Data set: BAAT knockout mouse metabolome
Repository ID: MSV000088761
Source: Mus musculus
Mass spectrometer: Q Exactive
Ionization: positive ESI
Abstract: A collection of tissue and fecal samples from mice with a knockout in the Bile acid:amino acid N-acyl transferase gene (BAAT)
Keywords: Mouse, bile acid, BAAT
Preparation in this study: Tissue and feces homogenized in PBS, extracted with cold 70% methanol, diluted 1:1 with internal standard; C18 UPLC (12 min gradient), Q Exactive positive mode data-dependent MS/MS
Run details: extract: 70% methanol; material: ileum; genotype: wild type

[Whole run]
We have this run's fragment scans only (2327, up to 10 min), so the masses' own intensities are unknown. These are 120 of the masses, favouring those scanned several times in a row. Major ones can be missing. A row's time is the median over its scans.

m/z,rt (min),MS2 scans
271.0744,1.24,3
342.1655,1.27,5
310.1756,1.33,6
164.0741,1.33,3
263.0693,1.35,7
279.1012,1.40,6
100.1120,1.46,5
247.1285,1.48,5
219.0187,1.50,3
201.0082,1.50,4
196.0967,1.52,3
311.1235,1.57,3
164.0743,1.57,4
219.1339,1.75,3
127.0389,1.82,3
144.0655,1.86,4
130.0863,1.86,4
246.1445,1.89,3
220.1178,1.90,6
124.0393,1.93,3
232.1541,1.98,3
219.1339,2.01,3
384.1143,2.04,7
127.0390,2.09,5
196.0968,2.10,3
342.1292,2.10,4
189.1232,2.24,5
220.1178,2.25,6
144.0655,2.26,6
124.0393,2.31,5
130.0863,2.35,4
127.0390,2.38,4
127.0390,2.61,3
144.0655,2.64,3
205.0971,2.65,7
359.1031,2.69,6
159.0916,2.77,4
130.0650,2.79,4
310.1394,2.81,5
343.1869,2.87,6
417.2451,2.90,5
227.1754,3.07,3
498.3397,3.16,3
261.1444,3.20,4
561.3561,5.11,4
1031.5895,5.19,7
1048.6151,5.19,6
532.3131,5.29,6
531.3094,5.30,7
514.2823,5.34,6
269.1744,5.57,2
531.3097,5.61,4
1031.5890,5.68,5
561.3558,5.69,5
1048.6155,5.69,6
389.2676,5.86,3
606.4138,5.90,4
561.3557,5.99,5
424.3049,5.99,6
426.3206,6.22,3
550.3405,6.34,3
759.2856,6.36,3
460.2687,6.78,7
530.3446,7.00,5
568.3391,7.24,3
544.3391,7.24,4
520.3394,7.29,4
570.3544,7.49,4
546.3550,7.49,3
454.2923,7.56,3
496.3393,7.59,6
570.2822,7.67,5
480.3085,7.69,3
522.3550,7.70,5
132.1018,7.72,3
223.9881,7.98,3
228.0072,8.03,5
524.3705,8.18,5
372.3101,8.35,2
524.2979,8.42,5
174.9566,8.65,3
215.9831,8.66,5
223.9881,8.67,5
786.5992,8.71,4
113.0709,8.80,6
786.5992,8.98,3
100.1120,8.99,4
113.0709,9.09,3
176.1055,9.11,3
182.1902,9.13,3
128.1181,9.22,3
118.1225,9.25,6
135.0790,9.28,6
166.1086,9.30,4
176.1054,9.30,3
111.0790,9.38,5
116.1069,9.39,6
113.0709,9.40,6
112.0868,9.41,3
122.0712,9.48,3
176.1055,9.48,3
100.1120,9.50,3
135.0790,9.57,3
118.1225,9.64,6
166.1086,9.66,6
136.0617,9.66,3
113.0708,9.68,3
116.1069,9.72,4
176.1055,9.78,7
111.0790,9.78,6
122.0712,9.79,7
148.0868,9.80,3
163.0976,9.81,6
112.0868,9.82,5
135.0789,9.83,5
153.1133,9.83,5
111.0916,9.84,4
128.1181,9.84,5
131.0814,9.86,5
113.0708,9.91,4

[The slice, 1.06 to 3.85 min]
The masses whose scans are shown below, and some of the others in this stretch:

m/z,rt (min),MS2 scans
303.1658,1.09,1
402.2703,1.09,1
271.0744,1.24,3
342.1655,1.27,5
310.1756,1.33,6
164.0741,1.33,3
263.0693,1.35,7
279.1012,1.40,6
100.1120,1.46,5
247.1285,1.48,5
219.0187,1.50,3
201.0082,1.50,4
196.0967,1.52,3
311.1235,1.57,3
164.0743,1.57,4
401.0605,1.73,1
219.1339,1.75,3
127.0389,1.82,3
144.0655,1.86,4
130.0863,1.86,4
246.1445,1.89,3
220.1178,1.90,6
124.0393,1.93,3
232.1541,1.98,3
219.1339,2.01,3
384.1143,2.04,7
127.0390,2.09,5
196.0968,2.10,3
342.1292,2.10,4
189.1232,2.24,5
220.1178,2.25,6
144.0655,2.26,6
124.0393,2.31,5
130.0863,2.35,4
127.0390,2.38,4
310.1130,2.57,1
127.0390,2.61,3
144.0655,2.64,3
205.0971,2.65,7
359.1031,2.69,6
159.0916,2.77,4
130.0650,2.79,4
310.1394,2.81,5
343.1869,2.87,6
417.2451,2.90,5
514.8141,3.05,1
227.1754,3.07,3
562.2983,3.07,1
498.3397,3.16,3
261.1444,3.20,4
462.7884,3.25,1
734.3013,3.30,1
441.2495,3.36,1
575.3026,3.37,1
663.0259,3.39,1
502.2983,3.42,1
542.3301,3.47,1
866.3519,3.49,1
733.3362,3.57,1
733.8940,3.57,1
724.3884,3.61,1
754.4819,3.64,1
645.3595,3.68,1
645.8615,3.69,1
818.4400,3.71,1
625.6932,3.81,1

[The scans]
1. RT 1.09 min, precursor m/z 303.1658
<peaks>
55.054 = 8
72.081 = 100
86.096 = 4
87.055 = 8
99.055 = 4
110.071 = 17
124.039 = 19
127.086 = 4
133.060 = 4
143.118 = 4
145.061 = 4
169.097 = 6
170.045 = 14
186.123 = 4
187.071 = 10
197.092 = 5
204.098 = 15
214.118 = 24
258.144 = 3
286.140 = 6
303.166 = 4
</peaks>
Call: [M+H]+ of C12H22N4O5; a weak lead is Val-Asn-Ala, CC(NC(=O)C(CC(N)=O)NC(=O)C(N)C(C)C)C(=O)O or something close to it.
Peaks:
55.054 C4H7+
72.081 C4H10N+
86.096 C5H12N+
87.055 C3H7N2O+
99.055 C4H7N2O+
110.071 C5H8N3+
124.039 C6H6NO2+
133.060 C4H9N2O3+
143.118 C7H15N2O+
145.061 C5H9N2O3+
169.097 C8H13N2O2+
170.045 C7H8NO4+
187.071 C7H11N2O4+
197.092 C9H13N2O3+
204.098 C7H14N3O4+ (loss of C5H9NO)
214.118 C9H16N3O3+ (loss of C3H7NO2)
286.140 C12H20N3O5+ (loss of NH3)
303.166 C12H23N4O5+ (precursor)

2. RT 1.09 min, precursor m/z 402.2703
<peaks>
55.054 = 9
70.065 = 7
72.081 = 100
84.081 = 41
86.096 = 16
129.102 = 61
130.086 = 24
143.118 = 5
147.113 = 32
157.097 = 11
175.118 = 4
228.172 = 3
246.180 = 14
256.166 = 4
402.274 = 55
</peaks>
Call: Small ions: 157.097 C7H13N2O2+, 147.113 C6H15N2O2+, 143.118 C7H15N2O+, 130.086 C6H12NO2+, 129.102 C6H13N2O+, 86.096 C5H12N+, 84.081 C5H10N+, 72.081 C4H10N+, 70.065 C4H8N+, 55.054 C4H7+. Possible markers: 86.096 (leucine or isoleucine immonium), 84.081 (lysine or pipecolate immonium). Tentative formulas, best first: C18H36N5O5+, score 0.18. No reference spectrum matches. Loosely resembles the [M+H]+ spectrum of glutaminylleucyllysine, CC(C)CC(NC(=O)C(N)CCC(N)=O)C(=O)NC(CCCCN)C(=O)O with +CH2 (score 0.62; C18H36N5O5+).

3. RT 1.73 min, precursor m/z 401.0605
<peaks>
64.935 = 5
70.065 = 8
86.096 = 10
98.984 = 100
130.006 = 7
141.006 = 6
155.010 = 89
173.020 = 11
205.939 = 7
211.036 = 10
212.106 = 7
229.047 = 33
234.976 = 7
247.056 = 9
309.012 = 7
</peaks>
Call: [M+H]+ of C9H22O13P2; best candidate, uncertain: bis(glycerophospho)glycerol, O=P(O)(OCC(O)CO)OCC(O)COP(=O)(O)OCC(O)CO.
Peaks:
98.984 H4O4P+
155.010 C3H8O5P+
211.036 C6H12O6P+
229.047 C6H14O7P+
234.976 C3H9O8P2+
309.012 C6H15O10P2+ (loss of C3H8O3)
Candidates for C9H22O13P2 [M+H]+, with the chance of each:
bis(glycerophospho)glycerol, O=P(O)(OCC(O)CO)OCC(O)COP(=O)(O)OCC(O)CO 61%
O=P(O)(OCC(O)CO)OP(=O)(OCC(O)CO)OCC(O)CO 8%
not listed 31%

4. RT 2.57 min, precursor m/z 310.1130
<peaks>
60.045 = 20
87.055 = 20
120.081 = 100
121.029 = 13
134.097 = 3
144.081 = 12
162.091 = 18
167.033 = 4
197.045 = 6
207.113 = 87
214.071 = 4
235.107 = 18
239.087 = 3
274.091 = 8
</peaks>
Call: [M+H]+ of C11H19NO9; best candidate, uncertain: N-acetylneuraminate, CC(=O)NC1C(O)CC(O)(C(=O)O)OC1C(O)C(O)CO. This scan alone may not settle the call.
Peaks:
60.045 C2H6NO+
120.081 C8H10N+
121.029 C7H5O2+
144.081 C10H10N+
162.091 C10H12NO+
167.033 C8H7O4+
197.045 C9H9O5+
214.071 C9H12NO5+
274.091 C11H16NO7+ (loss of 2 H2O)
Candidates for C11H19NO9 [M+H]+, with the chance of each:
N-acetylneuraminate, CC(=O)NC1C(O)CC(O)(C(=O)O)OC1C(O)C(O)CO 62%
Aceneuramic acid, CC(=O)NC(C(O)CC(=O)C(=O)O)C(O)C(O)C(O)CO 6%
not listed 32%

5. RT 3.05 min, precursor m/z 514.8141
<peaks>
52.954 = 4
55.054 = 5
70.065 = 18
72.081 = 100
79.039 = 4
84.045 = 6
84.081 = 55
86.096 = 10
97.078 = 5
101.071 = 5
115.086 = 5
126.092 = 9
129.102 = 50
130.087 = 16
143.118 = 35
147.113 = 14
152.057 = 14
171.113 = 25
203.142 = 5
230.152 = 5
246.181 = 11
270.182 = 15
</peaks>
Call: Small ions: 171.113 C8H15N2O2+, 147.113 C6H15N2O2+, 143.118 C7H15N2O+, 130.087 C6H12NO2+, 129.102 C6H13N2O+, 115.086 C5H11N2O+, 101.071 C4H9N2O+, 86.096 C5H12N+, 84.081 C5H10N+, 84.045 C4H6NO+, 72.081 C4H10N+, 70.065 C4H8N+. Possible markers: 84.081 (lysine or pipecolate immonium), 70.065 (proline immonium). Formula: undetermined. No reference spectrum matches.

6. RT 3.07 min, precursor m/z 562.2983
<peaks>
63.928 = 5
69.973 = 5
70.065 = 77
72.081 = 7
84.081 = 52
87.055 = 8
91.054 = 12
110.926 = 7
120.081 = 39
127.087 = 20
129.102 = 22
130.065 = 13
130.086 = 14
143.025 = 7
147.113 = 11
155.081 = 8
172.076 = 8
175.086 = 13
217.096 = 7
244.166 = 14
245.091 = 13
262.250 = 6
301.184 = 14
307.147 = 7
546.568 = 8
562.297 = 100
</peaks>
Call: Likely formula C26H39N7O7 ([M+H]+, ion C26H40N7O7+). Class: Polypeptides.
Peaks:
70.065 C4H8N+
72.081 C4H10N+
84.081 C5H10N+
87.055 C3H7N2O+
91.054 C7H7+
120.081 C8H10N+
127.087 C6H11N2O+
129.102 C6H13N2O+
130.065 C9H8N+
130.086 C6H12NO2+
147.113 C6H15N2O2+
155.081 C7H11N2O2+
172.076 C11H10NO+
175.086 C10H11N2O+
244.166 C11H22N3O3+
245.091 C13H13N2O3+
301.184 C11H23N7O3+•
562.297 C26H40N7O7+ (precursor)
Candidates for C26H39N7O7 [M+H]+, with the chance of each:
NCCCCC(NC(=O)C1CCCN1C(=O)CNC(=O)C(Cc1ccccc1)NC(=O)C(N)CC(N)=O)C(=O)O (in silico) 23%
not listed 77%

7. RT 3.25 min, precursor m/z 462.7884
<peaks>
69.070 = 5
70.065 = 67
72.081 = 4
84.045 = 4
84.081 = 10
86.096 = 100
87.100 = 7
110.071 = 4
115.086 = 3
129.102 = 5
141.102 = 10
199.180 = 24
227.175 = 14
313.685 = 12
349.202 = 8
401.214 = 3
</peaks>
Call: Small ions: 129.102 C6H13N2O+, 86.096 C5H12N+, 84.081 C5H10N+, 70.065 C4H8N+, 69.070 C5H9+. Possible markers: 86.096 (leucine or isoleucine immonium), 70.065 (proline immonium). Formula: undetermined. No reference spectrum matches.

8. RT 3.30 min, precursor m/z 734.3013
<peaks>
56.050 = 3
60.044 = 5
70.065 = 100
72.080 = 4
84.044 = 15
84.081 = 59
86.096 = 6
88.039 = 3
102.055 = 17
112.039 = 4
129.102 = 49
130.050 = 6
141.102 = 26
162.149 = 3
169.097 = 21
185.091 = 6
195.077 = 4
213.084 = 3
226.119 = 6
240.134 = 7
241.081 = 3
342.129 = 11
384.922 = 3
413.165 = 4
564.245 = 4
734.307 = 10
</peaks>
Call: Likely formula C29H47N7O13S ([M+H]+, ion C29H48N7O13S+). This scan alone may not settle the call.
Peaks:
60.044 C2H6NO+
70.065 C4H8N+
84.044 C4H6NO+
84.081 C5H10N+
86.096 C5H12N+
102.055 C4H8NO2+
112.039 C5H6NO2+
129.102 C6H13N2O+
130.050 C5H8NO3+
141.102 C7H13N2O+
169.097 C8H13N2O2+
185.091 C8H13N2O3+
195.077 C9H11N2O3+
226.119 C10H16N3O3+
240.134 C11H18N3O3+
342.129 C14H20N3O7+
734.307 C29H48N7O13S+ (precursor)
Candidates for C29H47N7O13S [M+H]+, with the chance of each:
CSCCC(NC(=O)C(CC(=O)O)NC(=O)C1CCCN1C(=O)C(CCC(=O)O)NC(=O)C(CCCCN)NC(=O)C(N)CC(=O)O)C(=O)O (in silico) 8%
CSCCC(NC(=O)C(CC(=O)O)NC(=O)C1CCCN1C(=O)C(CCC(=O)O)NC(=O)C(CC(=O)O)NC(=O)C(N)CCCCN)C(=O)O (in silico) 3%
not listed 89%

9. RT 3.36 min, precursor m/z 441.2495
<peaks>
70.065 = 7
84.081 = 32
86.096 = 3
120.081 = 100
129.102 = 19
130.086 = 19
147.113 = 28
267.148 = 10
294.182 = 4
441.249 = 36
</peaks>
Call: [M+H]+ of C24H32N4O4; probably phenylalanylphenylalanyllysine, NCCCCC(NC(=O)C(Cc1ccccc1)NC(=O)C(N)Cc1ccccc1)C(=O)O or a near isomer.
Peaks:
70.065 C4H8N+
84.081 C5H10N+
120.081 C8H10N+
129.102 C6H13N2O+
130.086 C6H12NO2+
147.113 C6H15N2O2+
267.148 C17H19N2O+
294.182 C15H24N3O3+
441.249 C24H33N4O4+ (precursor)

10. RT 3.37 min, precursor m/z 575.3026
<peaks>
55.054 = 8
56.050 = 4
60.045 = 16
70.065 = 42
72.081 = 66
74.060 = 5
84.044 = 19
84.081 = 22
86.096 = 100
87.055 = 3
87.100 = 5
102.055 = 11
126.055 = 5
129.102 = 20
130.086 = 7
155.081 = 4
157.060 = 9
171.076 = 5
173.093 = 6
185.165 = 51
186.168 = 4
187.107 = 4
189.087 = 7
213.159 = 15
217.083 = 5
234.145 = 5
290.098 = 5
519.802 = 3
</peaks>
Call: Tentative composition C24H43N6O10+. This ion alone may not settle the call.
Peaks:
55.054 C4H7+
56.050 C3H6N+
60.045 C2H6NO+
70.065 C4H8N+
72.081 C4H10N+
74.060 C3H8NO+
84.044 C4H6NO+
84.081 C5H10N+
86.096 C5H12N+
102.055 C4H8NO2+
126.055 C6H8NO2+
129.102 C6H13N2O+
130.086 C6H12NO2+
157.060 C6H9N2O3+
171.076 C7H11N2O3+
173.093 C7H13N2O3+
185.165 C10H21N2O+
189.087 C7H13N2O4+
213.159 C11H21N2O2+
217.083 C9H9N6O+
234.145 C9H20N3O4+
290.098 C10H16N3O7+

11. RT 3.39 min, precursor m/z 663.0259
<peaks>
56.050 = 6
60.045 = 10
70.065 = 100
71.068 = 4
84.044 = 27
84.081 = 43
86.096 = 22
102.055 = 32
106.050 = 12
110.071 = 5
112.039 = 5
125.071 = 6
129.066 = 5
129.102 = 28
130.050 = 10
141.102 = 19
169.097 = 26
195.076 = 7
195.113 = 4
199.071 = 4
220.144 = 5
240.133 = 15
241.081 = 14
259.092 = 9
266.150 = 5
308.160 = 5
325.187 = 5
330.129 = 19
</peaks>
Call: Small ions: 169.097 C8H13N2O2+, 141.102 C7H13N2O+, 130.050 C5H8NO3+, 129.102 C6H13N2O+, 125.071 C6H9N2O+, 112.039 C5H6NO2+, 110.071 C5H8N3+, 106.050 C3H8NO3+, 102.055 C4H8NO2+, 86.096 C5H12N+, 84.081 C5H10N+, 84.044 C4H6NO+, 70.065 C4H8N+, 60.045 C2H6NO+, 56.050 C3H6N+. Possible markers: 86.096 (leucine or isoleucine immonium), 84.081 (lysine or pipecolate immonium), 84.044 (glutamate or glutamine fragment). Formula: undetermined. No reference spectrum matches.

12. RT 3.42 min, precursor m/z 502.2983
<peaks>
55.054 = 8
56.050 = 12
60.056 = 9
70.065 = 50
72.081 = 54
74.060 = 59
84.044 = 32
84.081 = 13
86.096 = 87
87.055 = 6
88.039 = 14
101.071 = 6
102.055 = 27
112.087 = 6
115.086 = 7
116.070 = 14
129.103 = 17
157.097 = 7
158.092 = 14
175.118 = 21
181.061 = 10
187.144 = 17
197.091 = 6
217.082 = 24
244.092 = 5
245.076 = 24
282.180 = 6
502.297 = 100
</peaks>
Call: Likely formula C21H39N7O7 ([M+H]+, ion C21H40N7O7+). Class: Carboxylic acids and derivatives.
Peaks:
55.054 C4H7+
56.050 C3H6N+
70.065 C4H8N+
72.081 C4H10N+
74.060 C3H8NO+
84.044 C4H6NO+
84.081 C5H10N+
86.096 C5H12N+
87.055 C3H7N2O+
88.039 C3H6NO2+
101.071 C4H9N2O+
102.055 C4H8NO2+
112.087 C5H10N3+
115.086 C5H11N2O+
116.070 C5H10NO2+
129.103 C6H13N2O+
157.097 C7H13N2O2+
158.092 C6H12N3O2+
175.118 C6H15N4O2+
181.061 C8H9N2O3+
187.144 C9H19N2O2+
197.091 C9H13N2O3+
217.082 C8H13N2O5+
244.092 C9H14N3O5+
245.076 C9H13N2O6+
282.180 C14H24N3O3+
502.297 C21H40N7O7+ (precursor)

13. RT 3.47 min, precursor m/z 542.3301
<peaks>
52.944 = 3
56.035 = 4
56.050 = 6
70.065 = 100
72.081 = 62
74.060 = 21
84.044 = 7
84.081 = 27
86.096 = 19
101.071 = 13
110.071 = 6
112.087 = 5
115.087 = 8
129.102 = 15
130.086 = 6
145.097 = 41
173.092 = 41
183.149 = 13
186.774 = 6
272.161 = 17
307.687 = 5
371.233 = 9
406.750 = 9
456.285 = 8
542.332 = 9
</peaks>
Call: Small ions: 173.092 C7H13N2O3+, 145.097 C6H13N2O2+, 130.086 C6H12NO2+, 129.102 C6H13N2O+, 115.087 C5H11N2O+, 110.071 C5H8N3+, 101.071 C4H9N2O+, 86.096 C5H12N+, 84.081 C5H10N+, 84.044 C4H6NO+, 74.060 C3H8NO+, 72.081 C4H10N+, 70.065 C4H8N+, 56.050 C3H6N+. Possible markers: 86.096 (leucine or isoleucine immonium), 84.081 (lysine or pipecolate immonium), 70.065 (proline immonium). Formula: undetermined. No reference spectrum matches.

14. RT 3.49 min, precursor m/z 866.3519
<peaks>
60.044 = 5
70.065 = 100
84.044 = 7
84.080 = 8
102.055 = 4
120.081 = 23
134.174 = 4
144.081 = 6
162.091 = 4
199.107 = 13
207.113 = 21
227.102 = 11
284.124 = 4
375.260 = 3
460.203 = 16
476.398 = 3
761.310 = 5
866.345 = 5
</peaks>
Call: Tentative composition C36H52N9O16+.
Peaks:
60.044 C2H6NO+
70.065 C4H8N+
84.044 C4H6NO+
84.080 C5H10N+
120.081 C8H10N+
144.081 C10H10N+
162.091 C10H12NO+
199.107 C9H15N2O3+
207.113 C11H15N2O2+
227.102 C10H15N2O4+
761.310 C33H45N8O13+
866.345 C36H52N9O16+ (precursor)
Candidates for C36H51N9O16 [M+H]+, with the chance of each:
CC(NC(=O)C(CO)NC(=O)CNC(=O)C(CCC(=O)O)NC(=O)C1CCCN1C(=O)C(CC(=O)O)NC(=O)CNC(=O)C(Cc1ccccc1)NC(=O)C(N)CO)C(=O)O (in silico) 16%
not listed 84%

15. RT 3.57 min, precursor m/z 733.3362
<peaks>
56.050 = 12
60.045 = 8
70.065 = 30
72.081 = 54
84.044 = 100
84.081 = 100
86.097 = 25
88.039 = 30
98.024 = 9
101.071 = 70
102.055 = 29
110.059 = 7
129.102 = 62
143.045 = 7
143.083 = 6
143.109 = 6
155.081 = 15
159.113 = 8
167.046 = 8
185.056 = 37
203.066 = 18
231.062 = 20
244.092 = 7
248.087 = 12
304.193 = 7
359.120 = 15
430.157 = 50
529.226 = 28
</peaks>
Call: Small ions: 159.113 C7H15N2O2+, 155.081 C7H11N2O2+, 143.045 C5H7N2O3+, 129.102 C6H13N2O+, 102.055 C4H8NO2+, 101.071 C4H9N2O+, 98.024 C4H4NO2+, 88.039 C3H6NO2+, 86.097 C5H12N+, 84.081 C5H10N+, 84.044 C4H6NO+, 72.081 C4H10N+, 70.065 C4H8N+, 60.045 C2H6NO+, 56.050 C3H6N+. Possible markers: 86.097 (leucine or isoleucine immonium), 84.081 (lysine or pipecolate immonium), 84.044 (glutamate or glutamine fragment). Tentative formulas, best first: C33H53N2O16+, score 0.14. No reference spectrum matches.

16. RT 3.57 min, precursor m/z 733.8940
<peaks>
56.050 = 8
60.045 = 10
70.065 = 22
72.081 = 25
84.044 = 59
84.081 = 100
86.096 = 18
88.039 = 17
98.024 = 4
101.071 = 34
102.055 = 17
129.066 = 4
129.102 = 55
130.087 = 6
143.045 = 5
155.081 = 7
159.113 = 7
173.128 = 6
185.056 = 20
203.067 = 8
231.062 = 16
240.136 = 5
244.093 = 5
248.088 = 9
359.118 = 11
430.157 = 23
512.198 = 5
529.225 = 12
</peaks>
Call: Small ions: 173.128 C8H17N2O2+, 143.045 C5H7N2O3+, 130.087 C6H12NO2+, 129.102 C6H13N2O+, 102.055 C4H8NO2+, 101.071 C4H9N2O+, 88.039 C3H6NO2+, 86.096 C5H12N+, 84.081 C5H10N+, 84.044 C4H6NO+, 72.081 C4H10N+, 70.065 C4H8N+, 60.045 C2H6NO+, 56.050 C3H6N+. Possible markers: 86.096 (leucine or isoleucine immonium), 84.081 (lysine or pipecolate immonium), 84.044 (glutamate or glutamine fragment). Formula: undetermined. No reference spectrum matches.

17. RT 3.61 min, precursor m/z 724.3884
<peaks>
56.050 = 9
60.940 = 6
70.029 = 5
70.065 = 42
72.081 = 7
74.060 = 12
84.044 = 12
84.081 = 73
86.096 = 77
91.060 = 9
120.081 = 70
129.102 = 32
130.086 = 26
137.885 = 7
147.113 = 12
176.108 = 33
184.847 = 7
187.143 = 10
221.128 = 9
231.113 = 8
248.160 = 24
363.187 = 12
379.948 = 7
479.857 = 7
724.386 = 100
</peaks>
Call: Likely formula C33H53N7O11 ([M+H]+, ion C33H54N7O11+).
Peaks:
56.050 C3H6N+
70.029 C3H4NO+
70.065 C4H8N+
72.081 C4H10N+
74.060 C3H8NO+
84.044 C4H6NO+
84.081 C5H10N+
86.096 C5H12N+
120.081 C8H10N+
129.102 C6H13N2O+
130.086 C6H12NO2+
147.113 C6H15N2O2+
176.108 C11H14NO+
187.143 C9H19N2O2+
221.128 C12H17N2O2+
231.113 C13H15N2O2+
248.160 C10H22N3O4+
724.386 C33H54N7O11+ (precursor)

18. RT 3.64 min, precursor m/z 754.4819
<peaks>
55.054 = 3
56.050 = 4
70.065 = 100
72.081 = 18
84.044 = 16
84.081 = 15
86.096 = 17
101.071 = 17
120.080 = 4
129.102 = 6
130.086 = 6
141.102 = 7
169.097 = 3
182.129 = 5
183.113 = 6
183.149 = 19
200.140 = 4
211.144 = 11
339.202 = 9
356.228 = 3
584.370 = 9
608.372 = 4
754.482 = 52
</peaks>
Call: Likely formula C35H63N9O9 ([M+H]+, ion C35H64N9O9+). Class: Polypeptides.
Peaks:
70.065 C4H8N+
72.081 C4H10N+
84.044 C4H6NO+
84.081 C5H10N+
86.096 C5H12N+
101.071 C4H9N2O+
120.080 C8H10N+
129.102 C6H13N2O+
130.086 C6H12NO2+
141.102 C7H13N2O+
182.129 C9H16N3O+
183.113 C9H15N2O2+
183.149 C10H19N2O+
200.140 C9H18N3O2+
211.144 C11H19N2O2+
608.372 C24H50N9O9+
754.482 C35H64N9O9+ (precursor)

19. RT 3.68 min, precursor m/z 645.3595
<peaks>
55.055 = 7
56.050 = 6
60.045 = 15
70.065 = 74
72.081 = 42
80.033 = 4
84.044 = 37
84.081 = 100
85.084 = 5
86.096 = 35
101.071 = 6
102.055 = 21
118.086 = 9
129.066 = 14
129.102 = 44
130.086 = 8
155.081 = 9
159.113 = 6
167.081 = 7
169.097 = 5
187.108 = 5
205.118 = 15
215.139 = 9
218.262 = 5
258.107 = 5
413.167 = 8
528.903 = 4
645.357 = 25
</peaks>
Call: Small ions: 159.113 C7H15N2O2+, 155.081 C7H11N2O2+, 130.086 C6H12NO2+, 129.102 C6H13N2O+, 129.066 C5H9N2O2+, 118.086 C5H12NO2+, 102.055 C4H8NO2+, 101.071 C4H9N2O+, 86.096 C5H12N+, 84.081 C5H10N+, 84.044 C4H6NO+, 72.081 C4H10N+, 70.065 C4H8N+, 60.045 C2H6NO+, 56.050 C3H6N+, 55.055 C4H7+. Possible markers: 86.096 (leucine or isoleucine immonium), 84.081 (lysine or pipecolate immonium), 84.044 (glutamate or glutamine fragment). Tentative formulas, best first: C32H49N6O8+, score 0.13. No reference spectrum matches.

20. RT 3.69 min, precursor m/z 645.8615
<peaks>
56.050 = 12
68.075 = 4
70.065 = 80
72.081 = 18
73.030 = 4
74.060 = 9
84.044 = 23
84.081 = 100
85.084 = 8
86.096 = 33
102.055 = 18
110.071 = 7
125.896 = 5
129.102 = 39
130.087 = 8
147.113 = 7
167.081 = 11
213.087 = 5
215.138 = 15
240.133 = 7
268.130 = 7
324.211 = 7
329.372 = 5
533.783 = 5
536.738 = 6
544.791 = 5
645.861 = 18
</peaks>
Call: Small ions: 167.081 C8H11N2O2+, 147.113 C6H15N2O2+, 130.087 C6H12NO2+, 129.102 C6H13N2O+, 110.071 C5H8N3+, 102.055 C4H8NO2+, 86.096 C5H12N+, 84.081 C5H10N+, 84.044 C4H6NO+, 74.060 C3H8NO+, 72.081 C4H10N+, 70.065 C4H8N+, 56.050 C3H6N+. Possible markers: 86.096 (leucine or isoleucine immonium), 84.081 (lysine or pipecolate immonium), 84.044 (glutamate or glutamine fragment). Formula: undetermined. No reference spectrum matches.

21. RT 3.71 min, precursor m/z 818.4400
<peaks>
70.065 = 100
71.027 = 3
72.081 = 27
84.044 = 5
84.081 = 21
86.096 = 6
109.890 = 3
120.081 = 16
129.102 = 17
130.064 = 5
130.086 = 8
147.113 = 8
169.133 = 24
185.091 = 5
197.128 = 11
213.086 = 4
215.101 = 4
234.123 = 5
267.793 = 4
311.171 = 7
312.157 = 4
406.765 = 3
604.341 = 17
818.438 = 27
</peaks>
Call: [M+H]+ of C38H59N9O11; a weak lead is CC(C)C(N)C(=O)NC(CC(=O)O)C(=O)N1CCCC1C(=O)NC(C(=O)NC(CC(N)=O)C(=O)NC(Cc1ccccc1)C(=O)NC(CCCCN)C(=O)O)C(C)C or something close to it.
Peaks:
70.065 C4H8N+
72.081 C4H10N+
84.044 C4H6NO+
84.081 C5H10N+
86.096 C5H12N+
120.081 C8H10N+
129.102 C6H13N2O+
130.064 C9H8N+
130.086 C6H12NO2+
147.113 C6H15N2O2+
169.133 C9H17N2O+
197.128 C10H17N2O2+
213.086 C9H13N2O4+
234.123 C12H16N3O2+
312.157 C15H18N7O+
818.438 C38H60N9O11+ (precursor)

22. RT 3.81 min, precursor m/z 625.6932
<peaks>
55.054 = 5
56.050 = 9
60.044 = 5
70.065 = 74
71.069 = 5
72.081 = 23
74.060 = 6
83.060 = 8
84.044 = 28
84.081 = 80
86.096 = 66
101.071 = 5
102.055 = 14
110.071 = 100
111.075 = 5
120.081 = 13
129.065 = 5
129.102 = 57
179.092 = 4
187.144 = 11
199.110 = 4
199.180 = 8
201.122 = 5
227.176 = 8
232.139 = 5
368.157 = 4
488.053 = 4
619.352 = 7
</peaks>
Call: Small ions: 129.102 C6H13N2O+, 120.081 C8H10N+, 110.071 C5H8N3+, 102.055 C4H8NO2+, 101.071 C4H9N2O+, 86.096 C5H12N+, 84.081 C5H10N+, 84.044 C4H6NO+, 83.060 C4H7N2+, 74.060 C3H8NO+, 72.081 C4H10N+, 70.065 C4H8N+, 60.044 C2H6NO+, 56.050 C3H6N+. Possible markers: 110.071 (histidine immonium), 86.096 (leucine or isoleucine immonium), 84.081 (lysine or pipecolate immonium). Formula: undetermined. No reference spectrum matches.

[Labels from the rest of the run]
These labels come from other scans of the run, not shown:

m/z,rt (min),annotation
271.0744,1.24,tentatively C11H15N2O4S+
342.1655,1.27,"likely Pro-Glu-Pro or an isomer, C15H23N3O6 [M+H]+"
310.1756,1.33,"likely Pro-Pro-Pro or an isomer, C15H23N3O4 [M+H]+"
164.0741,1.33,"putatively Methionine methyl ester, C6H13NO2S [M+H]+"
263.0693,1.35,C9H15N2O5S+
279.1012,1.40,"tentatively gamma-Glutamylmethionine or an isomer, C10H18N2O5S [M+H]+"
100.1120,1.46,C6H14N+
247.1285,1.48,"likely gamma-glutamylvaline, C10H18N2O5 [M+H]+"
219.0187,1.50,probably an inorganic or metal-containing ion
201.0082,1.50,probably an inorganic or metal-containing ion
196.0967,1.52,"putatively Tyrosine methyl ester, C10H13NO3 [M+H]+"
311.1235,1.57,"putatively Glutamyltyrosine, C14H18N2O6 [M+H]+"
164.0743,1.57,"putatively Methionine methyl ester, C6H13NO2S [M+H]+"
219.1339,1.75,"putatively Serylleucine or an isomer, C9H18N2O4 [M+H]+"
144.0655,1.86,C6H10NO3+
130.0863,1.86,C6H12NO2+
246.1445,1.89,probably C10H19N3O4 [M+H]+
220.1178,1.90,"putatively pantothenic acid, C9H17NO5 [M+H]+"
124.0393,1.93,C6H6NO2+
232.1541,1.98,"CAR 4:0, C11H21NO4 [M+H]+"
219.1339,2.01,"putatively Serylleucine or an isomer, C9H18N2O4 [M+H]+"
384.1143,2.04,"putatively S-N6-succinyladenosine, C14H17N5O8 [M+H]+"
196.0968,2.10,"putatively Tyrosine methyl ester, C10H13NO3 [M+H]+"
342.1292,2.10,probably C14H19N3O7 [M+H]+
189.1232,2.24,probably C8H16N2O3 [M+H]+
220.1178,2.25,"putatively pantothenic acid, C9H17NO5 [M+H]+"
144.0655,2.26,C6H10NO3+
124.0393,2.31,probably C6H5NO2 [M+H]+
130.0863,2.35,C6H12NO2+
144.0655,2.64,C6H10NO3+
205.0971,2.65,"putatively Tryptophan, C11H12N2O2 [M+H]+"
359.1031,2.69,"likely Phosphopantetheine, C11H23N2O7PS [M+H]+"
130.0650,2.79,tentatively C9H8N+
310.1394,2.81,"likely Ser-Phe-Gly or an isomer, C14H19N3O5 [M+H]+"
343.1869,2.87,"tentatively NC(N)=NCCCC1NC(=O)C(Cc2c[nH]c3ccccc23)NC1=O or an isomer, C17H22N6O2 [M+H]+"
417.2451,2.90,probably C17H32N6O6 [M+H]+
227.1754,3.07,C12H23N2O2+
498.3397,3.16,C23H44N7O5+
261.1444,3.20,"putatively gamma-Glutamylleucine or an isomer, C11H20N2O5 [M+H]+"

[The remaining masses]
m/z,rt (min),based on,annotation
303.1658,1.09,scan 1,"tentatively Val-Asn-Ala or an isomer, C12H22N4O5 [M+H]+"
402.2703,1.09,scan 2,no label
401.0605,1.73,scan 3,"tentatively bis(glycerophospho)glycerol, C9H22O13P2 [M+H]+"
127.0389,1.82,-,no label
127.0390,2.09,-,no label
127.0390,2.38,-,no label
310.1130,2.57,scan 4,"tentatively N-acetylneuraminate, C11H19NO9 [M+H]+"
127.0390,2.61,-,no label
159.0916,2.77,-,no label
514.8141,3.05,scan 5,no label
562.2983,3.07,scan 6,probably C26H39N7O7 [M+H]+
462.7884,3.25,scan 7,no label
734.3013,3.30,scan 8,probably C29H47N7O13S [M+H]+
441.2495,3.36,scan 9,"likely phenylalanylphenylalanyllysine or an isomer, C24H32N4O4 [M+H]+"
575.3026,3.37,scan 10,tentatively C24H43N6O10+
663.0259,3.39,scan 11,no label
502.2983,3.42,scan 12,probably C21H39N7O7 [M+H]+
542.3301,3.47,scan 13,no label
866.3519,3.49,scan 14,tentatively C36H52N9O16+
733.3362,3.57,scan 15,no label
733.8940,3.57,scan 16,no label
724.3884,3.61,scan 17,probably C33H53N7O11 [M+H]+
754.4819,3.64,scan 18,probably C35H63N9O9 [M+H]+
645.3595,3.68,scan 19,no label
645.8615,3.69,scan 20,no label
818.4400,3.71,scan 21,"tentatively CC(C)C(N)C(=O)NC(CC(=O)O)C(=O)N1CCCC1C(=O)NC(C(=O)NC(CC(N)=O)C(=O)NC(Cc1ccccc1)C(=O)NC(CCCCN)C(=O)O)C(C)C or an isomer, C38H59N9O11 [M+H]+"
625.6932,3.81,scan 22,no label